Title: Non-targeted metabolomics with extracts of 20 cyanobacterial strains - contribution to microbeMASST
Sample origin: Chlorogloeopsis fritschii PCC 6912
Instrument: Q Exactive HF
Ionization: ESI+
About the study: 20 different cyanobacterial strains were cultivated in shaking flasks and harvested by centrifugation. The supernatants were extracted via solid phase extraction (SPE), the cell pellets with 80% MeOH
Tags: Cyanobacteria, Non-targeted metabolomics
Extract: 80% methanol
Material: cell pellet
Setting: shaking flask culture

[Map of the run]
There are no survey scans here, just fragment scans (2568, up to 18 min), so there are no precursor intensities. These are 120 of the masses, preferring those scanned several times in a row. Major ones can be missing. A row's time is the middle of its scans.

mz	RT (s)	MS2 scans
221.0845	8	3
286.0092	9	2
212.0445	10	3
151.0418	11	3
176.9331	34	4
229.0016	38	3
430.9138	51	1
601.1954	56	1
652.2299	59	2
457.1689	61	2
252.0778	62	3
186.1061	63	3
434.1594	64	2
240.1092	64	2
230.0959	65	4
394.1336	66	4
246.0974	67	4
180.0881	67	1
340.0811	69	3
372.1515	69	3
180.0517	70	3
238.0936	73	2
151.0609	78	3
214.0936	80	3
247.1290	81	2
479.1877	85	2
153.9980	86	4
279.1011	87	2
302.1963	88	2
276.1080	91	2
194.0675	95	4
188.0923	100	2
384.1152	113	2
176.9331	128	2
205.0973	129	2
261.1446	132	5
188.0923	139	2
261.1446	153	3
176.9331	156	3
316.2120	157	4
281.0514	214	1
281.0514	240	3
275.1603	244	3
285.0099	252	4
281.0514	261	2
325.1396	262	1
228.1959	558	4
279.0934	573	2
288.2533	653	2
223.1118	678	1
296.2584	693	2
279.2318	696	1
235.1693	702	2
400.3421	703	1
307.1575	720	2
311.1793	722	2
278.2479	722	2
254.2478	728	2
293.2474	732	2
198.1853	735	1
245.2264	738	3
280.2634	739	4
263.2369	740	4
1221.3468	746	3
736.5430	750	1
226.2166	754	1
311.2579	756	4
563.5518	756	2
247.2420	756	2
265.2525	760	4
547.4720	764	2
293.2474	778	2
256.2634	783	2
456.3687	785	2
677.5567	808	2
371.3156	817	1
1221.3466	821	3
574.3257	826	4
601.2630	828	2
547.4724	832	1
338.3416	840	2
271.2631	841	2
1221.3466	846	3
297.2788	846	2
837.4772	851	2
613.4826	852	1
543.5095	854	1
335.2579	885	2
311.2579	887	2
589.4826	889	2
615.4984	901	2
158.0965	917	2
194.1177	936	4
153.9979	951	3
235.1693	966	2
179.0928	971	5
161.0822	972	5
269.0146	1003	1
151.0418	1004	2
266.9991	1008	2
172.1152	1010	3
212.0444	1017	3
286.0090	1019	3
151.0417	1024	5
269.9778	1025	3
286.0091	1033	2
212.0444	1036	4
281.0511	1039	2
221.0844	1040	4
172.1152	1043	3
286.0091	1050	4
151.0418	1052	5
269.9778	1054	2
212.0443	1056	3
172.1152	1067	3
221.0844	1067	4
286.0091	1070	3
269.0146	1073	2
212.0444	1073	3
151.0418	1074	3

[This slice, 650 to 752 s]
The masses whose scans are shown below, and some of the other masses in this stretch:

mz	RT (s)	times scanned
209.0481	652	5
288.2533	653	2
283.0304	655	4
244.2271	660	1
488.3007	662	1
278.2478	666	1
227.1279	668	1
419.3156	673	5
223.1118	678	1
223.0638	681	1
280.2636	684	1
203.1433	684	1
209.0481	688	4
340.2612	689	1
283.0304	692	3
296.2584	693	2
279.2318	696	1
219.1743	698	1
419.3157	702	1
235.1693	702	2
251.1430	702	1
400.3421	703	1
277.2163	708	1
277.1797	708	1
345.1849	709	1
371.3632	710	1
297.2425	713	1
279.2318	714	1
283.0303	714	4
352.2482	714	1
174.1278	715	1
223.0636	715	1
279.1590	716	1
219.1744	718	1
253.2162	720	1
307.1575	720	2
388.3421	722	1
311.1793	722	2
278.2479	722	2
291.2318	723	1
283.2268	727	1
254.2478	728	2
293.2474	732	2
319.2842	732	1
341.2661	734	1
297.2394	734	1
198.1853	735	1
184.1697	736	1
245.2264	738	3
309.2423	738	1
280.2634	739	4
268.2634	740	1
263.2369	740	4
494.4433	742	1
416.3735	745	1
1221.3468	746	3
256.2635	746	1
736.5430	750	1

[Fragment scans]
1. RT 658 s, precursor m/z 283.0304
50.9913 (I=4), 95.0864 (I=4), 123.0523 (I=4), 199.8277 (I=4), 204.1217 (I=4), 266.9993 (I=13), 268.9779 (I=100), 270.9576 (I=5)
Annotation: Reads as inorganic or metal-containing ion. Estimated probability 0.80.

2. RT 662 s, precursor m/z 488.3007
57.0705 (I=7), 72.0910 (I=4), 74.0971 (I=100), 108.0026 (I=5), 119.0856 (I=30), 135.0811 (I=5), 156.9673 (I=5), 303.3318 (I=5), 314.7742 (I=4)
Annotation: Ranked ion formulas (unconfirmed): C28H42NO6+ 0.80. If C28H42NO6+: peaks explained: 135.0811 C9H11O+, 119.0856 C9H11+, 74.0971 C4H12N+, 57.0705 C4H9+. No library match.

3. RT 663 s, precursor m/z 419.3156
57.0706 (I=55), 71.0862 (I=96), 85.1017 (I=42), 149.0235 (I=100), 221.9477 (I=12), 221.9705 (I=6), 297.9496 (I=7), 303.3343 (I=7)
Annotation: Low-mass fragments fit 85.1017 C6H13+, 71.0862 C5H11+. Formula: undetermined. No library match.

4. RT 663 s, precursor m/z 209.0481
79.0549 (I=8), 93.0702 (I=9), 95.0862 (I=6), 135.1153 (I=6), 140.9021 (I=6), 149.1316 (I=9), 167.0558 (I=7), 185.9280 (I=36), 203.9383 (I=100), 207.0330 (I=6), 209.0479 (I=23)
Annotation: Reads as inorganic or metal-containing ion. Estimated probability 0.80.

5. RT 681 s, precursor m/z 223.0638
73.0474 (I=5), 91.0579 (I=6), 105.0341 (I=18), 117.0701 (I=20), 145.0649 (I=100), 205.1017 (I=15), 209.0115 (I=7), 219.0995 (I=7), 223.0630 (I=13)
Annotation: Low-mass fragments fit 145.0649 C10H9O+, 117.0701 C9H9+. Formula: undetermined. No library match.

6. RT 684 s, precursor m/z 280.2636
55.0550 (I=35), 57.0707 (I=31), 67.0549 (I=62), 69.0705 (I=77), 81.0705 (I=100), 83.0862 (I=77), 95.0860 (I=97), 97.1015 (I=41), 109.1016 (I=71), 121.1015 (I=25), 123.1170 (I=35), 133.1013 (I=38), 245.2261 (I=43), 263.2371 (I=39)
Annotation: A weak lead: FA 18:2 amide, C18H33NO, [M+H]+. Estimated probability 0.66.
Assigned peaks: 55.0550 = C4H7+ | 57.0707 = C4H9+ | 67.0549 = C5H7+ | 69.0705 = C5H9+ | 81.0705 = C6H9+ | 83.0862 = C6H11+ | 95.0860 = C7H11+ | 97.1015 = C7H13+ | 109.1016 = C8H13+ | 121.1015 = C9H13+ | 123.1170 = C9H15+ | 133.1013 = C10H13+ | 263.2371 = C18H31O+

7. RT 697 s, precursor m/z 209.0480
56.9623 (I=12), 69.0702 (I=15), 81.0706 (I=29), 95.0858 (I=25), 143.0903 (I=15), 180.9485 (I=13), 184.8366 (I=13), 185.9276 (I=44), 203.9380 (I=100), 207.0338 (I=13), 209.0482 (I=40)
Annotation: Reads as inorganic or metal-containing ion. Estimated probability 0.80.

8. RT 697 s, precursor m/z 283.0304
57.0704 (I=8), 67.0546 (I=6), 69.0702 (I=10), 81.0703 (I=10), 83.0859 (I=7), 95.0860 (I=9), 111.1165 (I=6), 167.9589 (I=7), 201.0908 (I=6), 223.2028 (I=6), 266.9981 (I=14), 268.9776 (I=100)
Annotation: Reads as inorganic or metal-containing ion. This scan alone may not settle the call. Estimated probability 0.78.

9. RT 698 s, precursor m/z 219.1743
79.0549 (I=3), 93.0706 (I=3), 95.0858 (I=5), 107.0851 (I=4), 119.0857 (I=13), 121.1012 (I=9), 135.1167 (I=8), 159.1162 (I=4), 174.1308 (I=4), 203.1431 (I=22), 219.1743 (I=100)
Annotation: Ion formula C15H23O+; adduct and structure open. Estimated probability 1.00.
Assigned peaks: 79.0549 = C6H7+ | 93.0706 = C7H9+ | 95.0858 = C7H11+ | 107.0851 = C8H11+ | 119.0857 = C9H11+ | 121.1012 = C9H13+ | 135.1167 = C10H15+ | 203.1431 = C14H19O+ | 219.1743 = C15H23O+ (precursor)

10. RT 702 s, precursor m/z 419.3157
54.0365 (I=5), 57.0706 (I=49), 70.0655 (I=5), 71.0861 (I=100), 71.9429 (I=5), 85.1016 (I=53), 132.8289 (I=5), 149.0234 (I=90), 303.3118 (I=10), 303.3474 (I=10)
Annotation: Ranked ion formulas (unconfirmed): C26H43O4+ 0.84. If right, neutral C26H42O4, [M+H]+. If C26H43O4+: assigned product ions: 149.0234 C8H5O3+, 85.1016 C6H13+, 71.0861 C5H11+, 57.0706 C4H9+. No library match.

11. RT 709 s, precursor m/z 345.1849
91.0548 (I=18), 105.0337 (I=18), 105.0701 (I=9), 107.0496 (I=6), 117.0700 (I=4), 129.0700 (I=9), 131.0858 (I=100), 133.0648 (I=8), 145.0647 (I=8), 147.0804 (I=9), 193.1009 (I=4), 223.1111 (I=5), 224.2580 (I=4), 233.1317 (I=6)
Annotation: Tentative composition C24H25O2+. Estimated probability 0.84.
Assigned peaks: 91.0548 = C7H7+ | 105.0337 = C7H5O+ | 105.0701 = C8H9+ | 107.0496 = C7H7O+ | 129.0700 = C10H9+ | 131.0858 = C10H11+ | 133.0648 = C9H9O+ | 145.0647 = C10H9O+ | 147.0804 = C10H11O+ | 193.1009 = C15H13+

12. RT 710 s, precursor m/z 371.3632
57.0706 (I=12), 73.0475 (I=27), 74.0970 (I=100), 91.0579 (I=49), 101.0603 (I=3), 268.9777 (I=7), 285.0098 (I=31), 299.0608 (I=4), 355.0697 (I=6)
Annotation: Tentative composition C22H47N2O2+. Estimated probability 0.78.
Assigned peaks: 57.0706 = C4H9+ | 74.0970 = C4H12N+

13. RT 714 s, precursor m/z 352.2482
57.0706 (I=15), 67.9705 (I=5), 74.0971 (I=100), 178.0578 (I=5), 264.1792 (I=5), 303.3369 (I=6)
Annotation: Tentative composition C20H34NO4+. Estimated probability 0.89.
Assigned peaks: 57.0706 = C4H9+ | 74.0971 = C4H12N+

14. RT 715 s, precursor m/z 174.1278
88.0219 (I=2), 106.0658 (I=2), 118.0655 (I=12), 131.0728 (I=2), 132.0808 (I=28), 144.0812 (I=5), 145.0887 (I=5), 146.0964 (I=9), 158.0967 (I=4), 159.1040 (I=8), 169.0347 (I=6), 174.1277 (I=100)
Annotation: Likely 2,2,4-Trimethyl-1,2-dihydroquinoline, CC1=CC(C)(C)Nc2ccccc21 (C12H15N, [M+H]+). Estimated probability 0.86. Class: Quinolines and derivatives.
Assigned peaks: 106.0658 = C7H8N+ | 118.0655 = C8H8N+ | 132.0808 = C9H10N+ | 144.0812 = C10H10N+ | 145.0887 = C10H11N+• | 146.0964 = C10H12N+ | 158.0967 = C11H12N+ | 159.1040 = C11H13N+• | 174.1277 = C12H16N+ (precursor)
Chance of each structure for C12H15N [M+H]+: 2,2,4-Trimethyl-1,2-dihydroquinoline, CC1=CC(C)(C)Nc2ccccc21, p=0.86 | something else, p=0.14

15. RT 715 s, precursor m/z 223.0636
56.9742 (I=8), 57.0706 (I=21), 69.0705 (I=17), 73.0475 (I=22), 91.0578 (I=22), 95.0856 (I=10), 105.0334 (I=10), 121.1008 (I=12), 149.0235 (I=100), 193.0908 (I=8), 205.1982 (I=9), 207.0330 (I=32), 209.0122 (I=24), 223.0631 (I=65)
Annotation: Low-mass fragments fit 105.0334 C7H5O+, 95.0856 C7H11+, 69.0705 C5H9+, 57.0706 C4H9+. Formula: undetermined. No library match.

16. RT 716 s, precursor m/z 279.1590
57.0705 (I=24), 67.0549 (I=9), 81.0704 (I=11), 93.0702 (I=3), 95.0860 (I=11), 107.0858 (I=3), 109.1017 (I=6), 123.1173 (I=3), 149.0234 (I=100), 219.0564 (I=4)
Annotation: [M+H]+ of C16H22O4; a weak lead is Dibutyl phthalate, CCCCOC(=O)c1ccccc1C(=O)OCCCC or something close to it. Estimated probability 0.66.
Assigned peaks: 57.0705 = C4H9+ | 67.0549 = C5H7+ | 81.0704 = C6H9+ | 95.0860 = C7H11+ | 109.1017 = C8H13+ | 149.0234 = C8H5O3+

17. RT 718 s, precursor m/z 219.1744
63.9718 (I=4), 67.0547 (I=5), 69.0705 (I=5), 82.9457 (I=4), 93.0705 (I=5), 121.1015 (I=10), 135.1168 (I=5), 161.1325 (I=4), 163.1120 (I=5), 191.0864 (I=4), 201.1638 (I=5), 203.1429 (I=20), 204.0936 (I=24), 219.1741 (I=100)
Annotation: Ion formula C15H23O+; adduct and structure open. Estimated probability 0.99.
Assigned peaks: 67.0547 = C5H7+ | 69.0705 = C5H9+ | 93.0705 = C7H9+ | 121.1015 = C9H13+ | 135.1168 = C10H15+ | 161.1325 = C12H17+ | 163.1120 = C11H15O+ | 201.1638 = C15H21+ | 203.1429 = C14H19O+ | 219.1741 = C15H23O+ (precursor)
Chance of each structure for C15H22O [M+H]+: Turmerone, CC(C)=CC(=O)CC(C)C1=CCC(C)=CC1, p=0.22 | 5,5,9-trimethyl-1-methylidenespiro[5.5]undec-8-en-10-one, C=C1CCCC(C)(C)C12CC=C(C)C(=O)C2, p=0.13 | 2-methyl-6-(4-methylcyclohexa-2,4-dien-1-yl)hept-2-en-4-one, CC(C)=CC(=O)CC(C)C1C=CC(C)=CC1, p=0.09 | alpha-Atlantone, CC(C)=CC(=O)C=C(C)C1CC=C(C)CC1, p=0.05 | something else, p=0.51

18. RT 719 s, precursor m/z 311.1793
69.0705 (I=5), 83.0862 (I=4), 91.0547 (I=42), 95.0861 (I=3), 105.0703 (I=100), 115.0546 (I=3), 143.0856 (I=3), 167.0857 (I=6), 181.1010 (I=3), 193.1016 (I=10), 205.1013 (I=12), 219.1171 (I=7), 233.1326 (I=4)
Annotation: Ranked ion formulas (unconfirmed): C24H23+ 0.83; C16H27N2O2S+ 0.17. If C24H23+: assigned product ions: 219.1171 C17H15+, 205.1013 C16H13+, 193.1016 C15H13+, 167.0857 C13H11+, 105.0703 C8H9+, 91.0547 C7H7+, 83.0862 C6H11+, 69.0705 C5H9+. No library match.

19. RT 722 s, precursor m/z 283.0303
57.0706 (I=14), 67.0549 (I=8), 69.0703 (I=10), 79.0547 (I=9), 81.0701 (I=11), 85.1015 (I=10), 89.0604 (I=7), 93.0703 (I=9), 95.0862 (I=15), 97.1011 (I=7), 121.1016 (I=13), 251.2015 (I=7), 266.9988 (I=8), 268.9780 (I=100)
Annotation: Low-mass fragments fit 81.0701 C6H9+, 79.0547 C6H7+, 69.0703 C5H9+, 67.0549 C5H7+. Formula: undetermined. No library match.

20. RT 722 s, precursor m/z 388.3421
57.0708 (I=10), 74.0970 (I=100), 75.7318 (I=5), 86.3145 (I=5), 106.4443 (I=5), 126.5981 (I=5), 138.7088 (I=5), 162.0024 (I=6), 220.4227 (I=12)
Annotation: Ion formula C22H46NO4+; adduct and structure open. Estimated probability 0.94.
Assigned peaks: 57.0708 = C4H9+ | 74.0970 = C4H12N+

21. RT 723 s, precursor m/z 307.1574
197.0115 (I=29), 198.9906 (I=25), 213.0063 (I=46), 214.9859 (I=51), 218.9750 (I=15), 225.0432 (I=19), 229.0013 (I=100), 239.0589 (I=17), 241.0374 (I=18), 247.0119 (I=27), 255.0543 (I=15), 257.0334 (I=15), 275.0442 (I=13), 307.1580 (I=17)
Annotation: Formula: undetermined. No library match.

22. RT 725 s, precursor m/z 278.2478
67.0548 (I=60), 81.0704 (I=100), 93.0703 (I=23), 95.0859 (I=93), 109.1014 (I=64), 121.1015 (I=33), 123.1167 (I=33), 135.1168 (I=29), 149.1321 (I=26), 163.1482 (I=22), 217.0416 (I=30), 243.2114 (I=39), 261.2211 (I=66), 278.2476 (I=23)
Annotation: Likely the lipid FA 18:3 amide (C18H31NO, [M+H]+). Estimated probability 0.74.
Assigned peaks: 67.0548 = C5H7+ | 81.0704 = C6H9+ | 93.0703 = C7H9+ | 95.0859 = C7H11+ | 109.1014 = C8H13+ | 121.1015 = C9H13+ | 123.1167 = C9H15+ | 135.1168 = C10H15+ | 149.1321 = C11H17+ | 163.1482 = C12H19+ | 243.2114 = C18H27+ | 261.2211 = C18H29O+ | 278.2476 = C18H32NO+ (precursor)

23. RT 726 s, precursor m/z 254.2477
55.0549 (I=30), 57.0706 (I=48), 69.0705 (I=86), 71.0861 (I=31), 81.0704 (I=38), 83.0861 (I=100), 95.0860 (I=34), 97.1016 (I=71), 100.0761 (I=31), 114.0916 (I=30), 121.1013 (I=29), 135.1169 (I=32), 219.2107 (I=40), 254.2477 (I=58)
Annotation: Likely formula C16H31NO ([M+H]+, ion C16H32NO+). Estimated probability 0.75.
Assigned peaks: 55.0549 = C4H7+ | 57.0706 = C4H9+ | 69.0705 = C5H9+ | 71.0861 = C5H11+ | 81.0704 = C6H9+ | 83.0861 = C6H11+ | 95.0860 = C7H11+ | 97.1016 = C7H13+ | 100.0761 = C5H10NO+ | 114.0916 = C6H12NO+ | 121.1013 = C9H13+ | 135.1169 = C10H15+ | 219.2107 = C16H27+ | 254.2477 = C16H32NO+ (precursor)

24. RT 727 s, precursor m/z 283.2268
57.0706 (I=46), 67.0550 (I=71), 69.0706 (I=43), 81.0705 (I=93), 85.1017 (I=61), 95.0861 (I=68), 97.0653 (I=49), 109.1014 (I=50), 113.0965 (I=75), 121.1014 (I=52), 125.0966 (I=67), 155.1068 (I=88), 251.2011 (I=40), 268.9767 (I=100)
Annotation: Ion formula C17H31O3+; adduct and structure open. Estimated probability 1.00.
Assigned peaks: 57.0706 = C4H9+ | 67.0550 = C5H7+ | 69.0706 = C5H9+ | 81.0705 = C6H9+ | 85.1017 = C6H13+ | 95.0861 = C7H11+ | 97.0653 = C6H9O+ | 109.1014 = C8H13+ | 113.0965 = C7H13O+ | 121.1014 = C9H13+ | 125.0966 = C8H13O+ | 155.1068 = C9H15O2+ | 251.2011 = C16H27O2+

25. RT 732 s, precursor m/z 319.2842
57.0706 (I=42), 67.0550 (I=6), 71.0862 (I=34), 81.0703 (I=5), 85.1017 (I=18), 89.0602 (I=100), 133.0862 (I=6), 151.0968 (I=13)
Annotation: C18H38O4, seen as [M+H]+. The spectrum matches Triethylene Glycol Monododecyl Ether, CCCCCCCCCCCCOCCOCCOCCO (MSI level 2). Branching and double-bond position are not determined by this spectrum.
Assigned peaks: 57.0706 = C4H9+ | 71.0862 = C5H11+ | 85.1017 = C6H13+ | 151.0968 = C6H15O4+

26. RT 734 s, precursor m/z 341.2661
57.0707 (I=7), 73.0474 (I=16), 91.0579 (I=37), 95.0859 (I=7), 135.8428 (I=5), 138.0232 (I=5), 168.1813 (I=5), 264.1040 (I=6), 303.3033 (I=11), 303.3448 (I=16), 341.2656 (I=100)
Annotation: Appears at about the same time as scan 25, and the two masses fit one molecule, C18H38O4, as [M+H]+ there and [M+Na]+ here. That would make the ion C18H38NaO4+.

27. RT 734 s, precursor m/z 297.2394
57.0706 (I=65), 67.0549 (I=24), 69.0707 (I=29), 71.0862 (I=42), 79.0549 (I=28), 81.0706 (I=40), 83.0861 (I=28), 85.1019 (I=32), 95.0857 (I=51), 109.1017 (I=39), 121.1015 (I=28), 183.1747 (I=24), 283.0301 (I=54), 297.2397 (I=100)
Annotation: Low-mass fragments fit 95.0857 C7H11+, 85.1019 C6H13+, 83.0861 C6H11+, 81.0706 C6H9+, 79.0549 C6H7+, 71.0862 C5H11+, 67.0549 C5H7+. Formula: undetermined. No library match.

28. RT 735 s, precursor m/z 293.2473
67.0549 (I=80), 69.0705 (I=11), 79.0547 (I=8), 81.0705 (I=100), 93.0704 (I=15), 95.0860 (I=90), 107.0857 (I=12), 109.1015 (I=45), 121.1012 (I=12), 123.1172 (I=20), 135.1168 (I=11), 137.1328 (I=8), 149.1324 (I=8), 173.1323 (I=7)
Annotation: A weak lead: FA 18:3 methyl ester, C19H32O2, [M+H]+. Estimated probability 0.84.
Assigned peaks: 67.0549 = C5H7+ | 69.0705 = C5H9+ | 79.0547 = C6H7+ | 81.0705 = C6H9+ | 93.0704 = C7H9+ | 95.0860 = C7H11+ | 107.0857 = C8H11+ | 109.1015 = C8H13+ | 121.1012 = C9H13+ | 123.1172 = C9H15+ | 135.1168 = C10H15+ | 137.1328 = C10H17+ | 149.1324 = C11H17+

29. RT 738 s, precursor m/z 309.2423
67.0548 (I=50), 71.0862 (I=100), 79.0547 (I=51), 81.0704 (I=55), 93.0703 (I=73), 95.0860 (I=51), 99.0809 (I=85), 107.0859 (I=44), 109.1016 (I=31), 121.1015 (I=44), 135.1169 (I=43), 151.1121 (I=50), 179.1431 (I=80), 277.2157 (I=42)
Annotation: A weak lead: FA 18:3;O methyl ester, C19H32O3, [M+H]+. Estimated probability 0.64.
Assigned peaks: 67.0548 = C5H7+ | 71.0862 = C5H11+ | 79.0547 = C6H7+ | 81.0704 = C6H9+ | 93.0703 = C7H9+ | 95.0860 = C7H11+ | 99.0809 = C6H11O+ | 107.0859 = C8H11+ | 109.1016 = C8H13+ | 121.1015 = C9H13+ | 135.1169 = C10H15+ | 151.1121 = C10H15O+ | 179.1431 = C12H19O+

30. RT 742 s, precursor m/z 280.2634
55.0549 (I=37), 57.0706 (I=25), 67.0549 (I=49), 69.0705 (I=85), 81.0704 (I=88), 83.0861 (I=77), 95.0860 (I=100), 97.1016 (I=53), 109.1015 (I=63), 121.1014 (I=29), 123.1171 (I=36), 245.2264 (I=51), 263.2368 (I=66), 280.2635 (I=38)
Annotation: A weak lead: FA 18:2 amide, C18H33NO, [M+H]+. Estimated probability 0.66.
Assigned peaks: 55.0549 = C4H7+ | 57.0706 = C4H9+ | 67.0549 = C5H7+ | 69.0705 = C5H9+ | 81.0704 = C6H9+ | 83.0861 = C6H11+ | 95.0860 = C7H11+ | 97.1016 = C7H13+ | 109.1015 = C8H13+ | 121.1014 = C9H13+ | 123.1171 = C9H15+ | 245.2264 = C18H29+ | 263.2368 = C18H31O+ | 280.2635 = C18H34NO+ (precursor)

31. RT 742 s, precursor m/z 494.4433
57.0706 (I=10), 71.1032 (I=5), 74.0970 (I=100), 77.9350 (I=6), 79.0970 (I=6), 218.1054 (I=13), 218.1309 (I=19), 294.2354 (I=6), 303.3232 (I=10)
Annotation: Low-mass fragments fit 74.0970 C4H12N+. Ranked ion formulas (unconfirmed): C31H57N3Na+ 0.15. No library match.

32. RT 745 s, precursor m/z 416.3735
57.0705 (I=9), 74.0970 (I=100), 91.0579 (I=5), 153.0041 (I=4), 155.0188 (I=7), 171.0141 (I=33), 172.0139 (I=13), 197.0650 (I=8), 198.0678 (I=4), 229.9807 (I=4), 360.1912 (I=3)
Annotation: Tentative composition C24H50NO4+. Estimated probability 0.51.
Assigned peaks: 57.0705 = C4H9+ | 74.0970 = C4H12N+

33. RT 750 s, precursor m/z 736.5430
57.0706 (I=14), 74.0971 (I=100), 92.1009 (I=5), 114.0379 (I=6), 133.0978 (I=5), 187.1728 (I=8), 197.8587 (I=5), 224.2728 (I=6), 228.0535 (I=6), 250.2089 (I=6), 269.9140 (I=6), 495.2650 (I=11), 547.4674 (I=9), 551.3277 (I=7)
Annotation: Low-mass fragments fit 133.0978 C5H13N2O2+, 74.0971 C4H12N+. Formula: undetermined. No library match.

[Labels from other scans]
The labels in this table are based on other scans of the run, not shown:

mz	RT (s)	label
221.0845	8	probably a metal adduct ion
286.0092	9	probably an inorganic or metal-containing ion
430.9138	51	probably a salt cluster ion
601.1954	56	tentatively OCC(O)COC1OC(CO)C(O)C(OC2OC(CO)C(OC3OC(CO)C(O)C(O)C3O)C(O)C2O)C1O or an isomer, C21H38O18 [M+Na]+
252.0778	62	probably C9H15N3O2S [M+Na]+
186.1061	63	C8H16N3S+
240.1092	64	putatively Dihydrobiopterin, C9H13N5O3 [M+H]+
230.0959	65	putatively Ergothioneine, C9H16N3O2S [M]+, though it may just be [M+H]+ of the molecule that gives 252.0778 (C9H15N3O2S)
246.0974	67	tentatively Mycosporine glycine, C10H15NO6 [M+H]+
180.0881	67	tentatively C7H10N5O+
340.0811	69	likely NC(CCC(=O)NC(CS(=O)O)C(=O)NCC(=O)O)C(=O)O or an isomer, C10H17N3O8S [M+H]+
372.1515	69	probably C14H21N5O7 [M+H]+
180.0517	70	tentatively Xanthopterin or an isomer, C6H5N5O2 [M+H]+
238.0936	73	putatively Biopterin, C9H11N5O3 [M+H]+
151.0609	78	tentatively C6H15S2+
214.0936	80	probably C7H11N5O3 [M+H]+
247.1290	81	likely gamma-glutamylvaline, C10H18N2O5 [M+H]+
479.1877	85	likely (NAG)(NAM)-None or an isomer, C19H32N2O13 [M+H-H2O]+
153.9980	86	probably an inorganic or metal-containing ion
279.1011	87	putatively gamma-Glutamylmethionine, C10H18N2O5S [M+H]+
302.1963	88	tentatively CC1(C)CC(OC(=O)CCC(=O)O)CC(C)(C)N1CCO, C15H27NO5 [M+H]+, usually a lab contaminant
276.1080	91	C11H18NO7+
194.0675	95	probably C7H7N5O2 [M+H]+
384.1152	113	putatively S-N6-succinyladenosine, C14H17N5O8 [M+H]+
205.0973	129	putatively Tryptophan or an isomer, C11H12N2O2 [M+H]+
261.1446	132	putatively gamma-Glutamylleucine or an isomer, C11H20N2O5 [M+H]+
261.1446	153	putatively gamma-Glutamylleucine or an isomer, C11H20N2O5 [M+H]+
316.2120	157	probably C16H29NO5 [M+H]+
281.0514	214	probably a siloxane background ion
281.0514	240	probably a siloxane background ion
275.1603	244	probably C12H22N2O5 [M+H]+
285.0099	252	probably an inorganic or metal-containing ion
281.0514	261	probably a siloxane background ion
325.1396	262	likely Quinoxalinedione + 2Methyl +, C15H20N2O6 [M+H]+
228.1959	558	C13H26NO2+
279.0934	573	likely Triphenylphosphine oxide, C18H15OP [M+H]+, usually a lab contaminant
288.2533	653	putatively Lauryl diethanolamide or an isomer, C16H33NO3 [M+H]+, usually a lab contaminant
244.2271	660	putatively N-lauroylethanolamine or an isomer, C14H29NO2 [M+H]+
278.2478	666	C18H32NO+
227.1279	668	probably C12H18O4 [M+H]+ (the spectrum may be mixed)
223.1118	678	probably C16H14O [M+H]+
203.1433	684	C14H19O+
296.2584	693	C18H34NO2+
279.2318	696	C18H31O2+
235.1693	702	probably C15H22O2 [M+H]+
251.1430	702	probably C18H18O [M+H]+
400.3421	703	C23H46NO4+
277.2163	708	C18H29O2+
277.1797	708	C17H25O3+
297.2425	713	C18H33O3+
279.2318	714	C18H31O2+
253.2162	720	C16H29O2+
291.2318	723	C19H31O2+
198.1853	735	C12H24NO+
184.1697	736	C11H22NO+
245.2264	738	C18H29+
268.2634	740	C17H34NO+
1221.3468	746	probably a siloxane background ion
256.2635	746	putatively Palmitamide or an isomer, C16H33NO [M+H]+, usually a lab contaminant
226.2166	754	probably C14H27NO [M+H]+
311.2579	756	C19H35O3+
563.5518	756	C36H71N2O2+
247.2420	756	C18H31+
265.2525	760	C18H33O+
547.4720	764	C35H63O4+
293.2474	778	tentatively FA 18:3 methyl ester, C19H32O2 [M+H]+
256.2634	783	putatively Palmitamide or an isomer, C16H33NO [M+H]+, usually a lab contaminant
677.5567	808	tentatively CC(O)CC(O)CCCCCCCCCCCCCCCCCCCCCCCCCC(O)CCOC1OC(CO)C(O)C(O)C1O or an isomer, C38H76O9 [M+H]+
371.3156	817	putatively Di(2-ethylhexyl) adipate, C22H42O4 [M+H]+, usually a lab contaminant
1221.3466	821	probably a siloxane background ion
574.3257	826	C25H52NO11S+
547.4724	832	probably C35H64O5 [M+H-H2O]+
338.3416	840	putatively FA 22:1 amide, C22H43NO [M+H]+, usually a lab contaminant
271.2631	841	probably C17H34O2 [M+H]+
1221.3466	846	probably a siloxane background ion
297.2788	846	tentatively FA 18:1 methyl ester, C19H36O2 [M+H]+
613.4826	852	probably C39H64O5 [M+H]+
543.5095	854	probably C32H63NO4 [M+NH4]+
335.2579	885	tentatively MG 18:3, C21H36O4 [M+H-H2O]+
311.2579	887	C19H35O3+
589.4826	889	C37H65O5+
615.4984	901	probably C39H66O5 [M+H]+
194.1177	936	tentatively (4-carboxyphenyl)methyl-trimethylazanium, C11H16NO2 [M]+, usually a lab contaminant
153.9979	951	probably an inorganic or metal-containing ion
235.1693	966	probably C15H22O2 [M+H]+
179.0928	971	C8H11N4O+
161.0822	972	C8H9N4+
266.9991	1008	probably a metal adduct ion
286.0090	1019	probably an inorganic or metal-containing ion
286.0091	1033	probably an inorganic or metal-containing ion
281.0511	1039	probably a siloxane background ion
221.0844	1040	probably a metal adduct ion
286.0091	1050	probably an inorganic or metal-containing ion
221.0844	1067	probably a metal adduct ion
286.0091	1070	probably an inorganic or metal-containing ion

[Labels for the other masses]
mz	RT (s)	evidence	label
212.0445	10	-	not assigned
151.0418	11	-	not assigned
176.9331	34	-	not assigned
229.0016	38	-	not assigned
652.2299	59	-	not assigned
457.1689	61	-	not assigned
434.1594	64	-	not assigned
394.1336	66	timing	probably [M+Na]+ of the molecule that gives 372.1515 (C14H21N5O7)
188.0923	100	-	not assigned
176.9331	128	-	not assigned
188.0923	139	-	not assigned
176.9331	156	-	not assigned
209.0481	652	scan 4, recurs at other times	probably an inorganic or metal-containing ion (perhaps background, or a peak's tail)
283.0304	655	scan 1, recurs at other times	probably an inorganic or metal-containing ion (perhaps background, or a peak's tail)
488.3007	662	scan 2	not assigned
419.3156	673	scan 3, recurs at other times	not assigned (perhaps background, or a peak's tail)
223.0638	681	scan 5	not assigned
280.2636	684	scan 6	tentatively FA 18:2 amide, C18H33NO [M+H]+
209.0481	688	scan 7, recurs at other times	probably an inorganic or metal-containing ion (perhaps background, or a peak's tail)
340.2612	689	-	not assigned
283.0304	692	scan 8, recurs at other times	probably an inorganic or metal-containing ion (perhaps background, or a peak's tail)
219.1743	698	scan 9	C15H23O+
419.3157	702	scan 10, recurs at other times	not assigned (perhaps background, or a peak's tail)
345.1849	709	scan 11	tentatively C24H25O2+
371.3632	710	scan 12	tentatively C22H47N2O2+
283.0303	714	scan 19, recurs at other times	not assigned (perhaps background, or a peak's tail)
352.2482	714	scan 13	tentatively C20H34NO4+
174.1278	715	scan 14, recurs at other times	likely 2,2,4-Trimethyl-1,2-dihydroquinoline, C12H15N [M+H]+, usually a lab contaminant (perhaps background, or a peak's tail)
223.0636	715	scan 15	not assigned
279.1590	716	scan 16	tentatively Dibutyl phthalate or an isomer, C16H22O4 [M+H]+, usually a lab contaminant
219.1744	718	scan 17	C15H23O+
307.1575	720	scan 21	not assigned
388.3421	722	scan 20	C22H46NO4+
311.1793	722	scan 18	not assigned
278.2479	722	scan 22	likely FA 18:3 amide, C18H31NO [M+H]+
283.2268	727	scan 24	C17H31O3+
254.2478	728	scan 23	probably C16H31NO [M+H]+
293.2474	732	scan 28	tentatively FA 18:3 methyl ester, C19H32O2 [M+H]+
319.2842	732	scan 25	putatively Triethylene Glycol Monododecyl Ether or an isomer, C18H38O4 [M+H]+, usually a lab contaminant
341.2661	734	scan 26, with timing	probably [M+Na]+ of the molecule that gives 319.2842 (putatively Triethylene Glycol Monododecyl Ether or an isomer), usually a lab contaminant
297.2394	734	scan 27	not assigned
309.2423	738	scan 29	tentatively FA 18:3;O methyl ester, C19H32O3 [M+H]+
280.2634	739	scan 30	tentatively FA 18:2 amide, C18H33NO [M+H]+
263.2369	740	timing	probably [M+H-NH3]+ of the molecule that gives 280.2634 (tentatively FA 18:2 amide)
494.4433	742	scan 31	not assigned
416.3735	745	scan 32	tentatively C24H50NO4+
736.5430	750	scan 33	not assigned
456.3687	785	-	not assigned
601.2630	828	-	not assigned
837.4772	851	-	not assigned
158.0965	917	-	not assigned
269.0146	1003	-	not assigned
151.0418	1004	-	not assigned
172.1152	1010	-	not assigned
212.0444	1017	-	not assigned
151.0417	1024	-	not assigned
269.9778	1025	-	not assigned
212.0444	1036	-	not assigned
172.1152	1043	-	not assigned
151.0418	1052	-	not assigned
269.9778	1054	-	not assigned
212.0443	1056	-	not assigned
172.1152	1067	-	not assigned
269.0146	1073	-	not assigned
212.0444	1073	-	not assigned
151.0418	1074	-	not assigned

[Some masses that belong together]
- At 69 s, 2 masses probably come from one molecule, C14H21N5O7: 372.1515 [M+H]+ and 394.1336 [M+Na]+.
- At 732 s, 2 masses probably come from one molecule, putatively Triethylene Glycol Monododecyl Ether or an isomer (C18H38O4), usually a lab contaminant: 319.2842 [M+H]+ and 341.2661 [M+Na]+.
- At 739 s, 2 masses probably come from one molecule, tentatively FA 18:2 amide (C18H33NO): 280.2634 [M+H]+ and 263.2369 [M+H-NH3]+.